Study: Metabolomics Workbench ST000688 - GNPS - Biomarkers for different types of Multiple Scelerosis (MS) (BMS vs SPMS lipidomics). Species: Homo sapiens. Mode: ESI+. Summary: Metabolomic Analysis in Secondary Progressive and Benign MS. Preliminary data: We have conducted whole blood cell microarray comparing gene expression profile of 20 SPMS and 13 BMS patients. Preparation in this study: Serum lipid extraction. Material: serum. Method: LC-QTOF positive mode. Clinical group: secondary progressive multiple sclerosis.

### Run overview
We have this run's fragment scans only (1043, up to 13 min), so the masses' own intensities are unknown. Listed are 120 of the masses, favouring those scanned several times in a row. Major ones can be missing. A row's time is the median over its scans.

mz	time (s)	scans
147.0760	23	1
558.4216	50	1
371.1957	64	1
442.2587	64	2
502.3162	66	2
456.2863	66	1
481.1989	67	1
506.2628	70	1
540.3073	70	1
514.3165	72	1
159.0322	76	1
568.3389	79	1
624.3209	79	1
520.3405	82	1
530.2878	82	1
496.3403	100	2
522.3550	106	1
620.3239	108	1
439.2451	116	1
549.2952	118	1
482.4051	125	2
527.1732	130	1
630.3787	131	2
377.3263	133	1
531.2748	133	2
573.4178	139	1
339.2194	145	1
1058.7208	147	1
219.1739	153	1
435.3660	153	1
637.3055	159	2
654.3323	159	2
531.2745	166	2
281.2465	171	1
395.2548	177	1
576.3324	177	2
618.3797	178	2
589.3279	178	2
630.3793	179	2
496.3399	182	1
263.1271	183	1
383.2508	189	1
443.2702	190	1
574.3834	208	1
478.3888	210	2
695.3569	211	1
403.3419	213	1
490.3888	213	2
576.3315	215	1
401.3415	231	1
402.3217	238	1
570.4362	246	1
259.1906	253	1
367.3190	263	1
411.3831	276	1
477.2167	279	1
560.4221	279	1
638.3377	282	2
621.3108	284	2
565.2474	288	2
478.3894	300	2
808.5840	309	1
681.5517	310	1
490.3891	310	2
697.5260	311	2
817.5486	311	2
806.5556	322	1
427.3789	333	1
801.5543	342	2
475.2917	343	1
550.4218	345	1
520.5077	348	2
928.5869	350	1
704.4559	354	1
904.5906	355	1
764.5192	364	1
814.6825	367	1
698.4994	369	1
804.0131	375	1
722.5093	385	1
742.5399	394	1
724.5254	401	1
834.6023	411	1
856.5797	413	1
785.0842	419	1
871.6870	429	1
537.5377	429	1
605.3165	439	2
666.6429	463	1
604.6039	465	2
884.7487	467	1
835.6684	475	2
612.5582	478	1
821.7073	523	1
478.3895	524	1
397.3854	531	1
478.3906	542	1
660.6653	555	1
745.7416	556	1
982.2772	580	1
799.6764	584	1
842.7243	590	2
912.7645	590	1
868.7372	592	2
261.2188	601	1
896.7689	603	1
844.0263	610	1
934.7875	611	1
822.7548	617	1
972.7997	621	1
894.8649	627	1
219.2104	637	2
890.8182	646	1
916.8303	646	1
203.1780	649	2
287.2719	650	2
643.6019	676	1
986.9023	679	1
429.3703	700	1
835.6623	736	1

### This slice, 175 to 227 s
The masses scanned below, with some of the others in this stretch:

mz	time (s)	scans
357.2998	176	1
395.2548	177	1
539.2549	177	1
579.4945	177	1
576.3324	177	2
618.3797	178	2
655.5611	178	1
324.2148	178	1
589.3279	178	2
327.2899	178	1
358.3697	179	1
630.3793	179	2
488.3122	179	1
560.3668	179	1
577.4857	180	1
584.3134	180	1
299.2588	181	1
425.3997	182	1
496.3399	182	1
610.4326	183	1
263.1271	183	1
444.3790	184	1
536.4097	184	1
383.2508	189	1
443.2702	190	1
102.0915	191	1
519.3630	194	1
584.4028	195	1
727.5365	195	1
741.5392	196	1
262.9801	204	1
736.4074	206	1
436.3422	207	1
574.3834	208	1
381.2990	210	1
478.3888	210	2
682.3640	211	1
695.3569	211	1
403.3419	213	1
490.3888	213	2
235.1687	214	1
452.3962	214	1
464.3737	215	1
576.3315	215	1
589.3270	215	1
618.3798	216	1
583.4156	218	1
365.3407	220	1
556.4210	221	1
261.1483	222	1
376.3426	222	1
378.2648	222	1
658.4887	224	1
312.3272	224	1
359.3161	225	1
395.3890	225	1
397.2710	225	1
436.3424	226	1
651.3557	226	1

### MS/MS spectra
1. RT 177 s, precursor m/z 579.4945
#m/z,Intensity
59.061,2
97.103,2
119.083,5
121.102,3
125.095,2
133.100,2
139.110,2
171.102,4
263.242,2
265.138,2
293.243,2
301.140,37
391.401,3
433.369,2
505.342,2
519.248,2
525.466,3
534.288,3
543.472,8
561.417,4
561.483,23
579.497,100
Neutral losses: H2O to 561.483, 2 H2O to 543.472. Small ions: 121.102 C9H13+. Tentative formulas, best first: C31H67N2O7+, score 0.46; C34H68NaO5+, score 0.15.

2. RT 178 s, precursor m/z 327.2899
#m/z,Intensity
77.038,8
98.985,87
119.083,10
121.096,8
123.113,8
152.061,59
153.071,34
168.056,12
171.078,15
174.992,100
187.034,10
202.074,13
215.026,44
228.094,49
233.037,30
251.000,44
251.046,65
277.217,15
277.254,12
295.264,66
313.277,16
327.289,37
Best ion formula, uncertain: C20H39O3+. The call may need more than this one scan.

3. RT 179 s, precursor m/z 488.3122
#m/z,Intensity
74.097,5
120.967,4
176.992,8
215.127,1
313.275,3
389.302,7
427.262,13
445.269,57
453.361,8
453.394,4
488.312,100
Ion C23H48NNaO6P+, likely [M+Na]+ of C23H48NO6P; structure open. (p = 0.94). Class: Glycerophospholipids.
Peaks: m/z 74.097 C4H12N+ | m/z 176.992 C3H7NaO5P+ | m/z 445.269 C21H43NaO6P+ | m/z 488.312 C23H48NNaO6P+ precursor

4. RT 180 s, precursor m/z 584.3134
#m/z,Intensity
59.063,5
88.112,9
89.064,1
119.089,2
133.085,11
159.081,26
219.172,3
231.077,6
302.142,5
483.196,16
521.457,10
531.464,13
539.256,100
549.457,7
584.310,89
Neutral losses: C2H7N to 539.256. Small ions: 88.112 C5H14N+.

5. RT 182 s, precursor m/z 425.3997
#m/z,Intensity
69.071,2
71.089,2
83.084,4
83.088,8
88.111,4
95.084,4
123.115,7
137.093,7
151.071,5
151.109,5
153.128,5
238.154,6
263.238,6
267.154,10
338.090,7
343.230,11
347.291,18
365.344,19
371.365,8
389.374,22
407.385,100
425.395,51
Best ion formula, uncertain: C27H53O3+. (p = 0.76).
Peaks: m/z 123.115 C9H15+ | m/z 371.365 C27H47+ | m/z 389.374 C27H49O+ | m/z 407.385 C27H51O2+ | m/z 425.395 C27H53O3+ precursor
Chance of each structure for C27H52O3 [M+H]+: 14-oxoheptacosanoic acid, CCCCCCCCCCCCCC(=O)CCCCCCCCCCCCC(=O)O (0.10) | 10-oxoheptacosanoic acid, CCCCCCCCCCCCCCCCCC(=O)CCCCCCCCC(=O)O (0.05) | something else (0.85)

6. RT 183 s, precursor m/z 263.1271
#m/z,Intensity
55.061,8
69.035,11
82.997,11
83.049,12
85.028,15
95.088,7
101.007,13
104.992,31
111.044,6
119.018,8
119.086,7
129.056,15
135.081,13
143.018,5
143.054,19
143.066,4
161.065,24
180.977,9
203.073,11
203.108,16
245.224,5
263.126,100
Small ions: 119.086 C9H11+, 85.028 C4H5O2+.

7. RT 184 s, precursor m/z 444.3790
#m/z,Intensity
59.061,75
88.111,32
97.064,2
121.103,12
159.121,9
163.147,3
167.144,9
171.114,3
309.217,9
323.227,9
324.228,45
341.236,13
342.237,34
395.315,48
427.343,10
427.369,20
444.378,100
Small ions: 167.144 C11H19O+, 88.111 C5H14N+, 59.061 C2H7N2+.

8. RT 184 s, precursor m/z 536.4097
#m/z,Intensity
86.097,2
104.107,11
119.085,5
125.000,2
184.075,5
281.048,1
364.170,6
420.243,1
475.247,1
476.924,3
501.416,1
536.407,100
Probably LPC O-20:1, C28H58NO6P, as [M+H]+. (p = 0.75).
Peaks: m/z 86.097 C5H12N+ | m/z 104.107 C5H14NO+ | m/z 119.085 C9H11+ | m/z 125.000 C2H6O4P+ | m/z 536.407 C28H59NO6P+ precursor

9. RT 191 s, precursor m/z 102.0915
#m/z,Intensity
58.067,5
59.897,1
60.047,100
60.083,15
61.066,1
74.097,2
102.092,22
Best ion formula, uncertain: C5H12NO+. Much of the strong signal is not assigned to this ion.

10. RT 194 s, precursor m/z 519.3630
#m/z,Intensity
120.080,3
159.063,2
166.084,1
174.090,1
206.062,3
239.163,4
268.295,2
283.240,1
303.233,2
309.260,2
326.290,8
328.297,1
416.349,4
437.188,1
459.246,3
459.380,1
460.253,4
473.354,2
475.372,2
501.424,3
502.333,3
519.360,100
Neutral losses: NH3 to 502.333, CO2 to 475.372, CH2O2 to 473.354. Small ions: 120.080 C8H10N+. Possible markers: 120.080 (phenylalanine immonium).

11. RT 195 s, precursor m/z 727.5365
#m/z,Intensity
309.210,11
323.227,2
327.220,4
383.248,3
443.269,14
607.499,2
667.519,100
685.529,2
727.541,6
Tentative formulas, best first: C40H76N2O7P+, score 0.12.

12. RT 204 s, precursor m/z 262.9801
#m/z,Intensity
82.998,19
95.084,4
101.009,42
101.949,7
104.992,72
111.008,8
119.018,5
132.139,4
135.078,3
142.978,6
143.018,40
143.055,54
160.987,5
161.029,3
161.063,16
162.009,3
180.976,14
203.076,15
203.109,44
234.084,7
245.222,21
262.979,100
Small ions: 111.008 C5H3O3+.

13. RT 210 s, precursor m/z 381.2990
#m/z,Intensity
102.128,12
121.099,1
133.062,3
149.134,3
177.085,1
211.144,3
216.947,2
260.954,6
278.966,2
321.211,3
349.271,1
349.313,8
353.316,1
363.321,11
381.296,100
Neutral losses: CH4O to 349.271. Small ions: 102.128 C6H16N+.

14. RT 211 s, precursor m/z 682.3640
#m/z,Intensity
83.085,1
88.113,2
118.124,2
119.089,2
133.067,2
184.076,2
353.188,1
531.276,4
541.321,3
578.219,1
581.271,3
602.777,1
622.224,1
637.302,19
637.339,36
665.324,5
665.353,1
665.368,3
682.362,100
Neutral losses: CH3NO to 637.339, C2H7N to 637.302. Small ions: 88.113 C5H14N+.

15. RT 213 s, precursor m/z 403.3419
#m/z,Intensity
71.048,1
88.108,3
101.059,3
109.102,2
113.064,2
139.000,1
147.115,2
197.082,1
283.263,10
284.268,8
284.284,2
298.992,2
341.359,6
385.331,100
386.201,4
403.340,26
Ion C23H47O5+, likely [M+H]+ of C23H46O5; structure open. (p = 0.94). Class: Fatty Acyls.
Peaks: m/z 283.263 C18H35O2+ | m/z 385.331 C23H45O4+ | m/z 403.340 C23H47O5+ precursor
Chance of each structure for C23H46O5 [M+H]+: [3-hydroxy-2,2-bis(hydroxymethyl)propyl] octadecanoate, CCCCCCCCCCCCCCCCCC(=O)OCC(CO)(CO)CO (0.16) | CC(CCC(C(=O)OCC(CO)(CO)CO)C(C)CC(C)(C)C)CC(C)(C)C (0.04) | something else (0.80)

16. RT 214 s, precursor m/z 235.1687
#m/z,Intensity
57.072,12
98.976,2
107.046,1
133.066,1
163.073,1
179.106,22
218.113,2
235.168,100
[M+H]+ of C15H22O2; a weak lead is 3,5-Ditert-butyl-4-hydroxybenzaldehyde, CC(C)(C)c1cc(C=O)cc(C(C)(C)C)c1O or something close to it. (p = 0.55).
Peaks: m/z 179.106 C11H15O2+ | m/z 235.168 C15H23O2+ precursor
Chance of each structure for C15H22O2 [M+H]+: 3,5-Ditert-butyl-4-hydroxybenzaldehyde, CC(C)(C)c1cc(C=O)cc(C(C)(C)C)c1O (0.43) | 3,5-Di-tert-butylsalicylaldehyde, CC(C)(C)c1cc(C=O)c(O)c(C(C)(C)C)c1 (0.06) | something else (0.51)

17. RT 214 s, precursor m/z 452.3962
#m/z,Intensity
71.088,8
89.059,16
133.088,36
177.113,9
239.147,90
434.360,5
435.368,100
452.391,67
Composition C24H54NO6+; not identified further. (p = 1.00). Class: Organooxygen compounds.
Peaks: m/z 239.147 C10H23O6+ | m/z 435.368 C24H51O6+ | m/z 452.391 C24H54NO6+ precursor

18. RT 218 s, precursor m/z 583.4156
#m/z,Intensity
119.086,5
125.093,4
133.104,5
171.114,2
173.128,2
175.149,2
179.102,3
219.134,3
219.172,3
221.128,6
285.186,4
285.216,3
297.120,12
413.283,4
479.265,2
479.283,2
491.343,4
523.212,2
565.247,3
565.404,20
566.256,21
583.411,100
Neutral losses: H2O to 565.404. Small ions: 119.086 C9H11+.

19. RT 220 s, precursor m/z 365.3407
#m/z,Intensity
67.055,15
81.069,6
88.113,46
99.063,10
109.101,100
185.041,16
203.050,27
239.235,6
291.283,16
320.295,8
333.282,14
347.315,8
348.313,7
Best ion formula, uncertain: C24H45O2+. Another ion of the same compound would help confirm this.

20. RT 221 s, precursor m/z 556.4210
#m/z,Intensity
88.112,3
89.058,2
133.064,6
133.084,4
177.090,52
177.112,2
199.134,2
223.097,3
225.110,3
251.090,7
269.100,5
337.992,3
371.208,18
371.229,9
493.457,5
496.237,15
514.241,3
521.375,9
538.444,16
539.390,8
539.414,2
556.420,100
Neutral losses: NH3 to 539.390. Small ions: 88.112 C5H14N+.

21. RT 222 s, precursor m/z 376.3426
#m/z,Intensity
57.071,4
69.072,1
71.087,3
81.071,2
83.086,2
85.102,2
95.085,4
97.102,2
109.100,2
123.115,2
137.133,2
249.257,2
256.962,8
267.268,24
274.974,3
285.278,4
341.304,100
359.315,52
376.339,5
Ion C21H46NO4+, likely [M+NH4]+ of C21H42O4; structure open. (p = 1.00). Class: Glycerolipids.
Peaks: m/z 95.085 C7H11+ | m/z 267.268 C18H35O+ | m/z 285.278 C18H37O2+ | m/z 341.304 C21H41O3+ | m/z 359.315 C21H43O4+ | m/z 376.339 C21H46NO4+ precursor

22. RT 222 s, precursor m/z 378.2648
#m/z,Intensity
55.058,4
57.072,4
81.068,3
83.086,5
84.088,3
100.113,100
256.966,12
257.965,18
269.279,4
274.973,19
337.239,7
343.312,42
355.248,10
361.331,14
Ion C22H36NO4+, likely [M+H]+ of C22H35NO4; structure open.

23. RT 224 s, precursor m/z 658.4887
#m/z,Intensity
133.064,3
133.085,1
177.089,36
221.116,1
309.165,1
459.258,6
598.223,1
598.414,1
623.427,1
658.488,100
Tentative formulas, best first: C36H68NO9+, score 0.49.

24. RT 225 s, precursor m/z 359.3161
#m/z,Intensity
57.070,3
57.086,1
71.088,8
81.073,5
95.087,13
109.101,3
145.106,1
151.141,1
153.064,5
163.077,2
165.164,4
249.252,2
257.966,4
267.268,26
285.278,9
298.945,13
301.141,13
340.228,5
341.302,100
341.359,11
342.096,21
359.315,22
Elutes with scan 21, and together they fit one molecule, C21H42O4, as [M+NH4]+ there and [M+H]+ here. Probably MG 18:0, C21H42O4, as [M+H]+. A better scan would help confirm this. (p = 0.71).
Peaks: m/z 165.164 C12H21+ | m/z 267.268 C18H35O+ | m/z 285.278 C18H37O2+ | m/z 341.302 C21H41O3+ | m/z 359.315 C21H43O4+ precursor

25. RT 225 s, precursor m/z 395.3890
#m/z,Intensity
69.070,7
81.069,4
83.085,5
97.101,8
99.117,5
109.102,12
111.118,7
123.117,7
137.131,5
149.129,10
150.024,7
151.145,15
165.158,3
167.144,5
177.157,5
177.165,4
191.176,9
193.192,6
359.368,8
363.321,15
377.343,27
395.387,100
Best ion formula, uncertain: C26H51O2+.

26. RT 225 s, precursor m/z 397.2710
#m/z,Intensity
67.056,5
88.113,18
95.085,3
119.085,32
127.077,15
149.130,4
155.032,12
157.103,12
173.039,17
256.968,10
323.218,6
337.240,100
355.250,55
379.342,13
Elutes with scan 24, and together they fit one molecule, C21H42O4, as [M+H]+ there and [M+K]+ here. That would make the ion C21H42KO4+.

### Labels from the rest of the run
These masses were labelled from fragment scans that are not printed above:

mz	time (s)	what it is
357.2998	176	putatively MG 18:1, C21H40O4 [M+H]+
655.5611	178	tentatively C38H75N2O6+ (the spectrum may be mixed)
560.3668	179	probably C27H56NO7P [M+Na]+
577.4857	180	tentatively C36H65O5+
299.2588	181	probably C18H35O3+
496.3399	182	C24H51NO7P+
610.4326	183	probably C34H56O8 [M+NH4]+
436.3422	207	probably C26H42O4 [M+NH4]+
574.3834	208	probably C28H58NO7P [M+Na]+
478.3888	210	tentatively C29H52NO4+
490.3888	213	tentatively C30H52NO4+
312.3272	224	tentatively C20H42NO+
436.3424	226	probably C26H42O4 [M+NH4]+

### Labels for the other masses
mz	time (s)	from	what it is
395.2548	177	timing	probably [M+K]+ of the molecule that gives 357.2998 (putatively MG 18:1)
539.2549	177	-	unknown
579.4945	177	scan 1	unknown
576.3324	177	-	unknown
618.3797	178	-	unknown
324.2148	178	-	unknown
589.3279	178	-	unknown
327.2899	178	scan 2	tentatively C20H39O3+
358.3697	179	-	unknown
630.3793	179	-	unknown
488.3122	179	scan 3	probably C23H48NO6P [M+Na]+
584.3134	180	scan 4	unknown
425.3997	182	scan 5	tentatively C27H53O3+
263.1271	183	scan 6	unknown
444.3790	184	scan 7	unknown
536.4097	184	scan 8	likely LPC O-20:1, C28H58NO6P [M+H]+
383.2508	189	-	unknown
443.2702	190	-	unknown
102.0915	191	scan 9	tentatively C5H12NO+ (the spectrum may be mixed)
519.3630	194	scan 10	unknown
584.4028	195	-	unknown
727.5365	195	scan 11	unknown
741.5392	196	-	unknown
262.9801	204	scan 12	unknown
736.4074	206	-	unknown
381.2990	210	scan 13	unknown
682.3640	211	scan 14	unknown
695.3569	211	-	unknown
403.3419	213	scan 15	probably C23H46O5 [M+H]+
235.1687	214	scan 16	tentatively 3,5-Ditert-butyl-4-hydroxybenzaldehyde or an isomer, C15H22O2 [M+H]+, usually a lab contaminant
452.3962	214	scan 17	C24H54NO6+
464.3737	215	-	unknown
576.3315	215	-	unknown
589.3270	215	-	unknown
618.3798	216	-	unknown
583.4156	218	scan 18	unknown
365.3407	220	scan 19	tentatively C24H45O2+
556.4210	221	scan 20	unknown
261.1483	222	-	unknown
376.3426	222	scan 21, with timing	probably [M+NH4]+ of the molecule that gives 359.3161 (likely MG 18:0)
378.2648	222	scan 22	probably C22H35NO4 [M+H]+
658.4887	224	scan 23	unknown
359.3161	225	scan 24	likely MG 18:0, C21H42O4 [M+H]+
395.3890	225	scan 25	tentatively C26H51O2+
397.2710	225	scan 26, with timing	probably [M+K]+ of the molecule that gives 359.3161 (likely MG 18:0)
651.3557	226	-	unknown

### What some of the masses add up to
- At 176 s, 2 masses probably come from one molecule, putatively MG 18:1 (C21H40O4): 357.2998 [M+H]+ and 395.2548 [M+K]+.
- At 225 s, 3 masses probably come from one molecule, likely MG 18:0 (C21H42O4): 359.3161 [M+H]+, 376.3426 [M+NH4]+ and 397.2710 [M+K]+.